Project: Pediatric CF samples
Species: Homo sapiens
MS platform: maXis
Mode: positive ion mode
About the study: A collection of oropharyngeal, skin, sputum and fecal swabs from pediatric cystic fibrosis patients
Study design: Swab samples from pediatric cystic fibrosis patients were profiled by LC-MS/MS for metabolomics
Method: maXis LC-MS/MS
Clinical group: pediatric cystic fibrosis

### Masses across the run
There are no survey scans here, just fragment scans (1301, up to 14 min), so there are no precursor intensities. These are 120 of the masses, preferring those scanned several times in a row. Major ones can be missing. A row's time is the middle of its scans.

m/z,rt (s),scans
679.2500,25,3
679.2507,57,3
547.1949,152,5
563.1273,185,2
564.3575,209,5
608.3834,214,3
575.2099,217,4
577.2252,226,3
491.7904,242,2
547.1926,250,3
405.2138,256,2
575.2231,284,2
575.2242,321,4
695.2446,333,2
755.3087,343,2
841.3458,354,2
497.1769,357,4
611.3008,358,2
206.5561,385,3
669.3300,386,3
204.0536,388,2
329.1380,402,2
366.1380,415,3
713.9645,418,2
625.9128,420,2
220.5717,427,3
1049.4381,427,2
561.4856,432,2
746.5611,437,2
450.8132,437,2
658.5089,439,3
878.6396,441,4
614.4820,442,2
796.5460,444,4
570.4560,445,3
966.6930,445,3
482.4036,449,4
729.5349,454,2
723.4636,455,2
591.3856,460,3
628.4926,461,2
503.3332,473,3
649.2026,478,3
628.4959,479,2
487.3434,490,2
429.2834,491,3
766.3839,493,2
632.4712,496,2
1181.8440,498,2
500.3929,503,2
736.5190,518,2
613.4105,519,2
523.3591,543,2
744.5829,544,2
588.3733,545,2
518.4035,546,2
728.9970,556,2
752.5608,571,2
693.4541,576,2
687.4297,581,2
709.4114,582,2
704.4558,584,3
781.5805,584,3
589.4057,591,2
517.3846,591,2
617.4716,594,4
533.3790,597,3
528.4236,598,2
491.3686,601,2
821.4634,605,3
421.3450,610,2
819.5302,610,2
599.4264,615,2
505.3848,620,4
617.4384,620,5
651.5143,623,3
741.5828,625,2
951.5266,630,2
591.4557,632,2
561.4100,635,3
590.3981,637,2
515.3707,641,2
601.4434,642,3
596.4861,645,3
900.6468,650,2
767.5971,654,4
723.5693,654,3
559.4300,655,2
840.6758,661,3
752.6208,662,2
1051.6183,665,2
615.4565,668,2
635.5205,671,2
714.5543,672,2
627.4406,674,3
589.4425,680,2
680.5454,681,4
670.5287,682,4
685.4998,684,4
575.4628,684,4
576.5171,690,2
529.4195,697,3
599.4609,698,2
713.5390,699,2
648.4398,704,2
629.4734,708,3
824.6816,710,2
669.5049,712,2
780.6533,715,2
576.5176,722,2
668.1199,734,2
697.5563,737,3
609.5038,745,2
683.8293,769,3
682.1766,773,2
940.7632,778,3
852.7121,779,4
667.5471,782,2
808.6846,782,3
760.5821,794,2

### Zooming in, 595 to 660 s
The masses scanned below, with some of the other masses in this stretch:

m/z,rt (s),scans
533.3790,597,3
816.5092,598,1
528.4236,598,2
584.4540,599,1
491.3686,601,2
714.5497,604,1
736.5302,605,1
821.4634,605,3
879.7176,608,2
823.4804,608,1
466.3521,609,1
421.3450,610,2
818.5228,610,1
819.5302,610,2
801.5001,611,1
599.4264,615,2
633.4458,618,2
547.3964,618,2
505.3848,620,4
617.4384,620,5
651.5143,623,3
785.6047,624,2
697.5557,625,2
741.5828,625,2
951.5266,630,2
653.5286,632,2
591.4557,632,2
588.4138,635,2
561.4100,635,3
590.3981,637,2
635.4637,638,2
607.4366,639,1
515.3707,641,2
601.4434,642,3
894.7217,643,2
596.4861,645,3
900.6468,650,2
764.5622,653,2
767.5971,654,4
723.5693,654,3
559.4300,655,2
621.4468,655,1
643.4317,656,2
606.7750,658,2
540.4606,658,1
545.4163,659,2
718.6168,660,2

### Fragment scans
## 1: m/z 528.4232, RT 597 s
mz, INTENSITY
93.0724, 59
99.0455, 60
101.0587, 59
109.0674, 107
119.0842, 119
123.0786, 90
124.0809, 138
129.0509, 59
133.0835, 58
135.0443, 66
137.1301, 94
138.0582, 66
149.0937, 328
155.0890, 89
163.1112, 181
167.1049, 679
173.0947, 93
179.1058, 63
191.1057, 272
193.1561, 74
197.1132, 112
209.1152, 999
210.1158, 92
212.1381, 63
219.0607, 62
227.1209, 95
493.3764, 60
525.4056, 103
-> Ion formula probably C30H58NO6+. A better scan would help confirm this.

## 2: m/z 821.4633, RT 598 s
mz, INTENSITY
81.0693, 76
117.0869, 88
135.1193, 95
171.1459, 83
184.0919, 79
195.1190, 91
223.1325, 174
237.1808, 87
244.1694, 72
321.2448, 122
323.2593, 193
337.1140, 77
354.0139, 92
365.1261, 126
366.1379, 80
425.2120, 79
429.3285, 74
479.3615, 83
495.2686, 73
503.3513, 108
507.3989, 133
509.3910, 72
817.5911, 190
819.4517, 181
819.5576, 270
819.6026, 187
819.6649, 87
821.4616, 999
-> Ion formula probably C42H70NaO14+. A better scan would help confirm this.

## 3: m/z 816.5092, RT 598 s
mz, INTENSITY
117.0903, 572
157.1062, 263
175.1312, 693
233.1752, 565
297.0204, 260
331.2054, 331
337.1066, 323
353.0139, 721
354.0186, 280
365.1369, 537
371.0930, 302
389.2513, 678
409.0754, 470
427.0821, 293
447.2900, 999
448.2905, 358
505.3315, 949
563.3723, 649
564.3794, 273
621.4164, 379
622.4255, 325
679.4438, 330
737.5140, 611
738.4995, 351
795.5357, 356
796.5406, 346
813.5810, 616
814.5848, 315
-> Ion formula probably C42H74NO14+. A better scan would help confirm this.

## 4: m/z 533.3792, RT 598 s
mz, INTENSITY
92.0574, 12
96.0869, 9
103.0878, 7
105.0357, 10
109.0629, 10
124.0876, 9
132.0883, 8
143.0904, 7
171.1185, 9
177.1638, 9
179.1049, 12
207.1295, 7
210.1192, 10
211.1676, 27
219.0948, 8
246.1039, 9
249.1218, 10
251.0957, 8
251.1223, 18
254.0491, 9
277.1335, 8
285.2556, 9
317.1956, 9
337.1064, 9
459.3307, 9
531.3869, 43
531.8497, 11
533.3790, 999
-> Ion formula probably C30H54NaO6+. Another ion of the same compound would help confirm this.

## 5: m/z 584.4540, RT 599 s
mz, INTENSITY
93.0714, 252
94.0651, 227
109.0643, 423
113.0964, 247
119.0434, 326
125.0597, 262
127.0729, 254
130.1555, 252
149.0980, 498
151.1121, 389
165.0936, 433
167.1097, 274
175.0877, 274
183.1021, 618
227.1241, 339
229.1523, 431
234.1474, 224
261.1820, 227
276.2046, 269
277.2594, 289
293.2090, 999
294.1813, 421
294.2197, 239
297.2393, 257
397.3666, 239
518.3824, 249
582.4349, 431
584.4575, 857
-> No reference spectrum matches. No confident formula. By mass alone: 151.1121 C10H15O+, 125.0597 C7H9O2+, 113.0964 C7H13O+, 94.0651 C6H8N+.

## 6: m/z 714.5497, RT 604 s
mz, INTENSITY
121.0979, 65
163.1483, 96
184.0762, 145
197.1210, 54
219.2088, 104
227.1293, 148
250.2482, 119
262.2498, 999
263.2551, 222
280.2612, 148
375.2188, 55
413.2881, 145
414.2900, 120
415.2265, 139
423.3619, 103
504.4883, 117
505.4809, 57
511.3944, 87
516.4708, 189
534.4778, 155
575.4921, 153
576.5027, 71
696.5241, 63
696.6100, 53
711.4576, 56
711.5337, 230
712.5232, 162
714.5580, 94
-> Ion formula probably C40H76NO9+.

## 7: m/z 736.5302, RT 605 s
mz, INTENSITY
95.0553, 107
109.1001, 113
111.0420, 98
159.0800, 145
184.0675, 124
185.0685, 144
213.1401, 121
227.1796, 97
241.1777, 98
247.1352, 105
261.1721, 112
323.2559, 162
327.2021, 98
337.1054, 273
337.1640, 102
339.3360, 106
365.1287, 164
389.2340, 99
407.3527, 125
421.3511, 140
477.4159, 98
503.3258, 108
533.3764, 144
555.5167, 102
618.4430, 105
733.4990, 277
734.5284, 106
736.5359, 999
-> The ion is C40H75NNaO9+. Another ion of the same compound would help confirm this.

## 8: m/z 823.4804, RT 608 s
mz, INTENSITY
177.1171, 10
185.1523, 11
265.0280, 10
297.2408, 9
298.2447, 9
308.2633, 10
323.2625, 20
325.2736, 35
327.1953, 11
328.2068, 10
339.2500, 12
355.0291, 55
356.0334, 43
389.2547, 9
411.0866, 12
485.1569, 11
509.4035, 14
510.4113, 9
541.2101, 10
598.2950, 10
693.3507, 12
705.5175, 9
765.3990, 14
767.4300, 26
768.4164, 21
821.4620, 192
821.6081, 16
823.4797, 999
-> Ion formula probably C42H72NaO14+. A better scan would help confirm this.

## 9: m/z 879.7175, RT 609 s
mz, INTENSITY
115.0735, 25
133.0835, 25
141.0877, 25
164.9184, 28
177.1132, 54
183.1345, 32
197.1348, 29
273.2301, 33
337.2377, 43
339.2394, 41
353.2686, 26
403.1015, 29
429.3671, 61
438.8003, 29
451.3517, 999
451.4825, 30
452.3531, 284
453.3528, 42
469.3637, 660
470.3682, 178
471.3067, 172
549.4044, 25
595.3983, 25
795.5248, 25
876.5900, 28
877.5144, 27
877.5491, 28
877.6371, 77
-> Ion formula probably C58H96NaO4+. Confidence 0.88. Class: Steroids and steroid derivatives.
Assigned peaks:
- 337.2377 C20H33O4+
- 429.3671 C27H50NaO2+
- 451.3517 C29H48NaO2+
- 469.3637 C29H50NaO3+

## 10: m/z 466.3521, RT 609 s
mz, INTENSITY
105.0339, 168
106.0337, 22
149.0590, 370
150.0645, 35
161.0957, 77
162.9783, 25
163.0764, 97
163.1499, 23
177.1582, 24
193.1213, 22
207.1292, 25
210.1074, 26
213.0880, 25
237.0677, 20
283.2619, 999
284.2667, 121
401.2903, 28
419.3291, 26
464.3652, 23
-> [M+NH4]+ of C27H44O5; probably 2-(2-hexadecanoyloxyethoxy)ethyl benzoate, CCCCCCCCCCCCCCCC(=O)OCCOCCOC(=O)c1ccccc1 or a near isomer. Confidence 0.75. Class: Benzene and substituted derivatives.
Assigned peaks:
- 105.0339 C7H5O+
- 149.0590 C9H9O2+
- 161.0957 C11H13O+
- 283.2619 C18H35O2+

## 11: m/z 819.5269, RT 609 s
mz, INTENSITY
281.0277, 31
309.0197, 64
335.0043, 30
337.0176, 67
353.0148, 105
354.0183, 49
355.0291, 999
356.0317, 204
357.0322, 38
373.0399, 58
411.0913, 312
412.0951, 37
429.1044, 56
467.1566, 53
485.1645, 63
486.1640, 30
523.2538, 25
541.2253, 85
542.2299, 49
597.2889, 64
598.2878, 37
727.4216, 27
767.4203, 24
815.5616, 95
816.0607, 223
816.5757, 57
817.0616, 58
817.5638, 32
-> Ion formula probably C42H76NO14+. The selected precursor is its M+1 isotope peak. Confidence 0.61.

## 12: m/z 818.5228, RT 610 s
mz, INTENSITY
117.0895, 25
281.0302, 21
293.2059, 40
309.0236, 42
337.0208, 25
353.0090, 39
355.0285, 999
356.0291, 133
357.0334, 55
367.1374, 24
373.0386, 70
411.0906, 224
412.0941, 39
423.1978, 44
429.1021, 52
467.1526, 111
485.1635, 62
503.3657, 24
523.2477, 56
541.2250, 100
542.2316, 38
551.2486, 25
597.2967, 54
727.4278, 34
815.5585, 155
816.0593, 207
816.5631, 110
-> Ion formula probably C42H76NO14+. Another ion of the same compound would help confirm this. Confidence 0.80.
Assigned peaks:
- 309.0236 C13H9O9+
- 355.0285 C14H11O11+
- 373.0386 C14H13O12+
- 411.0906 C18H19O11+
- 429.1021 C18H21O12+

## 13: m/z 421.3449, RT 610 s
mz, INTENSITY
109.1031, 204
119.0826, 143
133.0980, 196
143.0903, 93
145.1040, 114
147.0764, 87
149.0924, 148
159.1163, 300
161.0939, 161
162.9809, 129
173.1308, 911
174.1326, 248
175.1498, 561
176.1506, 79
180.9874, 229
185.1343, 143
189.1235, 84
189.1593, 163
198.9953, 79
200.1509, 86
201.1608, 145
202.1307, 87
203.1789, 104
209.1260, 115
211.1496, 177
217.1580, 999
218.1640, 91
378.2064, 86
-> Ion formula probably C30H45O+.

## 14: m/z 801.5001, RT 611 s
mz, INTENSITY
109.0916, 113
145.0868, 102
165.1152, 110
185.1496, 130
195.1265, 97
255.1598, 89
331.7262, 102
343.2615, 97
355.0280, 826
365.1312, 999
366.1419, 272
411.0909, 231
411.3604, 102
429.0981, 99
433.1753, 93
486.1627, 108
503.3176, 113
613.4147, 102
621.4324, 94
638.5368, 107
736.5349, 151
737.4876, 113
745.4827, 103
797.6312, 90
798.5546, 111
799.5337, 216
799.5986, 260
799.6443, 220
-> Ion formula probably C42H73O14+. A better scan would help confirm this. Confidence 0.83.
Assigned peaks:
- 343.2615 C23H35O2+
- 355.0280 C14H11O11+
- 365.1312 C29H17+
- 411.0909 C18H19O11+
- 411.3604 C29H47O+
- 503.3176 C26H47O9+
- 613.4147 C30H61O12+
- 621.4324 C36H61O8+

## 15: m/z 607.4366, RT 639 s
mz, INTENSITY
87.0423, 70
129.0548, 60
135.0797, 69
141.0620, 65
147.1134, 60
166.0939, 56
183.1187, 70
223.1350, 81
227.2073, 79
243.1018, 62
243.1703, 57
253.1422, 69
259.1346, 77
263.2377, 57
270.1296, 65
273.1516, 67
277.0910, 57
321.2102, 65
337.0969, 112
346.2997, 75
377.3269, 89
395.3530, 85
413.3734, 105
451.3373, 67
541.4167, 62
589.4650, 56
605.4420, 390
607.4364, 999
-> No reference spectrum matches. No confident formula. By mass alone: 129.0548 C6H9O3+.

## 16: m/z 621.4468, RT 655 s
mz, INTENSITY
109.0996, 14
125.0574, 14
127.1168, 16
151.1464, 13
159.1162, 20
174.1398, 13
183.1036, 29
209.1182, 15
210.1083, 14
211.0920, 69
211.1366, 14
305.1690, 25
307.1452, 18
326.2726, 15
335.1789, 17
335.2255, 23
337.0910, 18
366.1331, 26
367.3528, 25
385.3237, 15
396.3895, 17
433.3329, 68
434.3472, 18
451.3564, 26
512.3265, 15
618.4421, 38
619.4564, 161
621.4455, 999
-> Ion formula probably C38H62NaO5+. Another ion of the same compound would help confirm this.

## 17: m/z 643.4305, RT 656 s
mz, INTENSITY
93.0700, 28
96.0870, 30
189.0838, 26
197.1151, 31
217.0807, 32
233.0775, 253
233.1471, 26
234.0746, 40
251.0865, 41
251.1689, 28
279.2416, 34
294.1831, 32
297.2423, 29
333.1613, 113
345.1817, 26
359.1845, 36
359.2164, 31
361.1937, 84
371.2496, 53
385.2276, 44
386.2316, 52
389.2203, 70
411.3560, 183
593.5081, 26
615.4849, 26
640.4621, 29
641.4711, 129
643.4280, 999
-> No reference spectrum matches. No confident formula. By mass alone: 93.0700 C7H9+.

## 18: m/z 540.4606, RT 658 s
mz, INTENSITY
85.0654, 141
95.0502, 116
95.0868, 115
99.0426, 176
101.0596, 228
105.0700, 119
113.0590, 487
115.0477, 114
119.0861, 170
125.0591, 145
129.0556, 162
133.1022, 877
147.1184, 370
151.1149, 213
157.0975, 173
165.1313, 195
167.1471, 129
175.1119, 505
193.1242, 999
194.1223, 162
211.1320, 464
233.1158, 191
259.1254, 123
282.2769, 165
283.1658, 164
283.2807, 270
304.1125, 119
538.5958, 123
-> Ion formula probably C32H62NO5+. Another ion of the same compound would help confirm this.

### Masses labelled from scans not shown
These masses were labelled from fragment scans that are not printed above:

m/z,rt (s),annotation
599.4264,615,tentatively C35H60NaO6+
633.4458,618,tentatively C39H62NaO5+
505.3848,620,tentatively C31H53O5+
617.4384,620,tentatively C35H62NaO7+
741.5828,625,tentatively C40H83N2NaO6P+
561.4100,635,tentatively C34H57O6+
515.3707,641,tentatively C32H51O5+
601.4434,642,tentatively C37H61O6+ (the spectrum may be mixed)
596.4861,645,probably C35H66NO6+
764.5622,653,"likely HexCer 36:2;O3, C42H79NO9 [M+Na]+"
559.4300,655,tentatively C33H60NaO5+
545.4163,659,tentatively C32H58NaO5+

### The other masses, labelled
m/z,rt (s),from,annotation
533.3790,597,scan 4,tentatively C30H54NaO6+
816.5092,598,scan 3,tentatively C42H74NO14+
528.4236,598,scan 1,tentatively C30H58NO6+
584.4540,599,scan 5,unassigned
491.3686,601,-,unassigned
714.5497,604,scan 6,tentatively C40H76NO9+
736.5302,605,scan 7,probably C40H75NNaO9+
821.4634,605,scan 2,tentatively C42H70NaO14+
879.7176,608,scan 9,tentatively C58H96NaO4+
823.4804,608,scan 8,tentatively C42H72NaO14+
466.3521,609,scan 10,"likely 2-(2-hexadecanoyloxyethoxy)ethyl benzoate or an isomer, C27H44O5 [M+NH4]+, usually a lab contaminant"
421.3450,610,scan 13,tentatively C30H45O+
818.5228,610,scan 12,tentatively C42H76NO14+
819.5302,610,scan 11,perhaps an isotope peak of C42H76NO14+
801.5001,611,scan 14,tentatively C42H73O14+
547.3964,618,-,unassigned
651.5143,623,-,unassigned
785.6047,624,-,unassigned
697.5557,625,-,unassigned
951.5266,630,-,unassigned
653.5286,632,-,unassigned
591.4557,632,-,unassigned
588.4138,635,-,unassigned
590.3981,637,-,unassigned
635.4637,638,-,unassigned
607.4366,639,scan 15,unassigned
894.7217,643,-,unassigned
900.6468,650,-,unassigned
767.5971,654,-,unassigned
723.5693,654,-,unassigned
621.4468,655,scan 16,tentatively C38H62NaO5+
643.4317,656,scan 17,unassigned
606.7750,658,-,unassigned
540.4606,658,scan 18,tentatively C32H62NO5+
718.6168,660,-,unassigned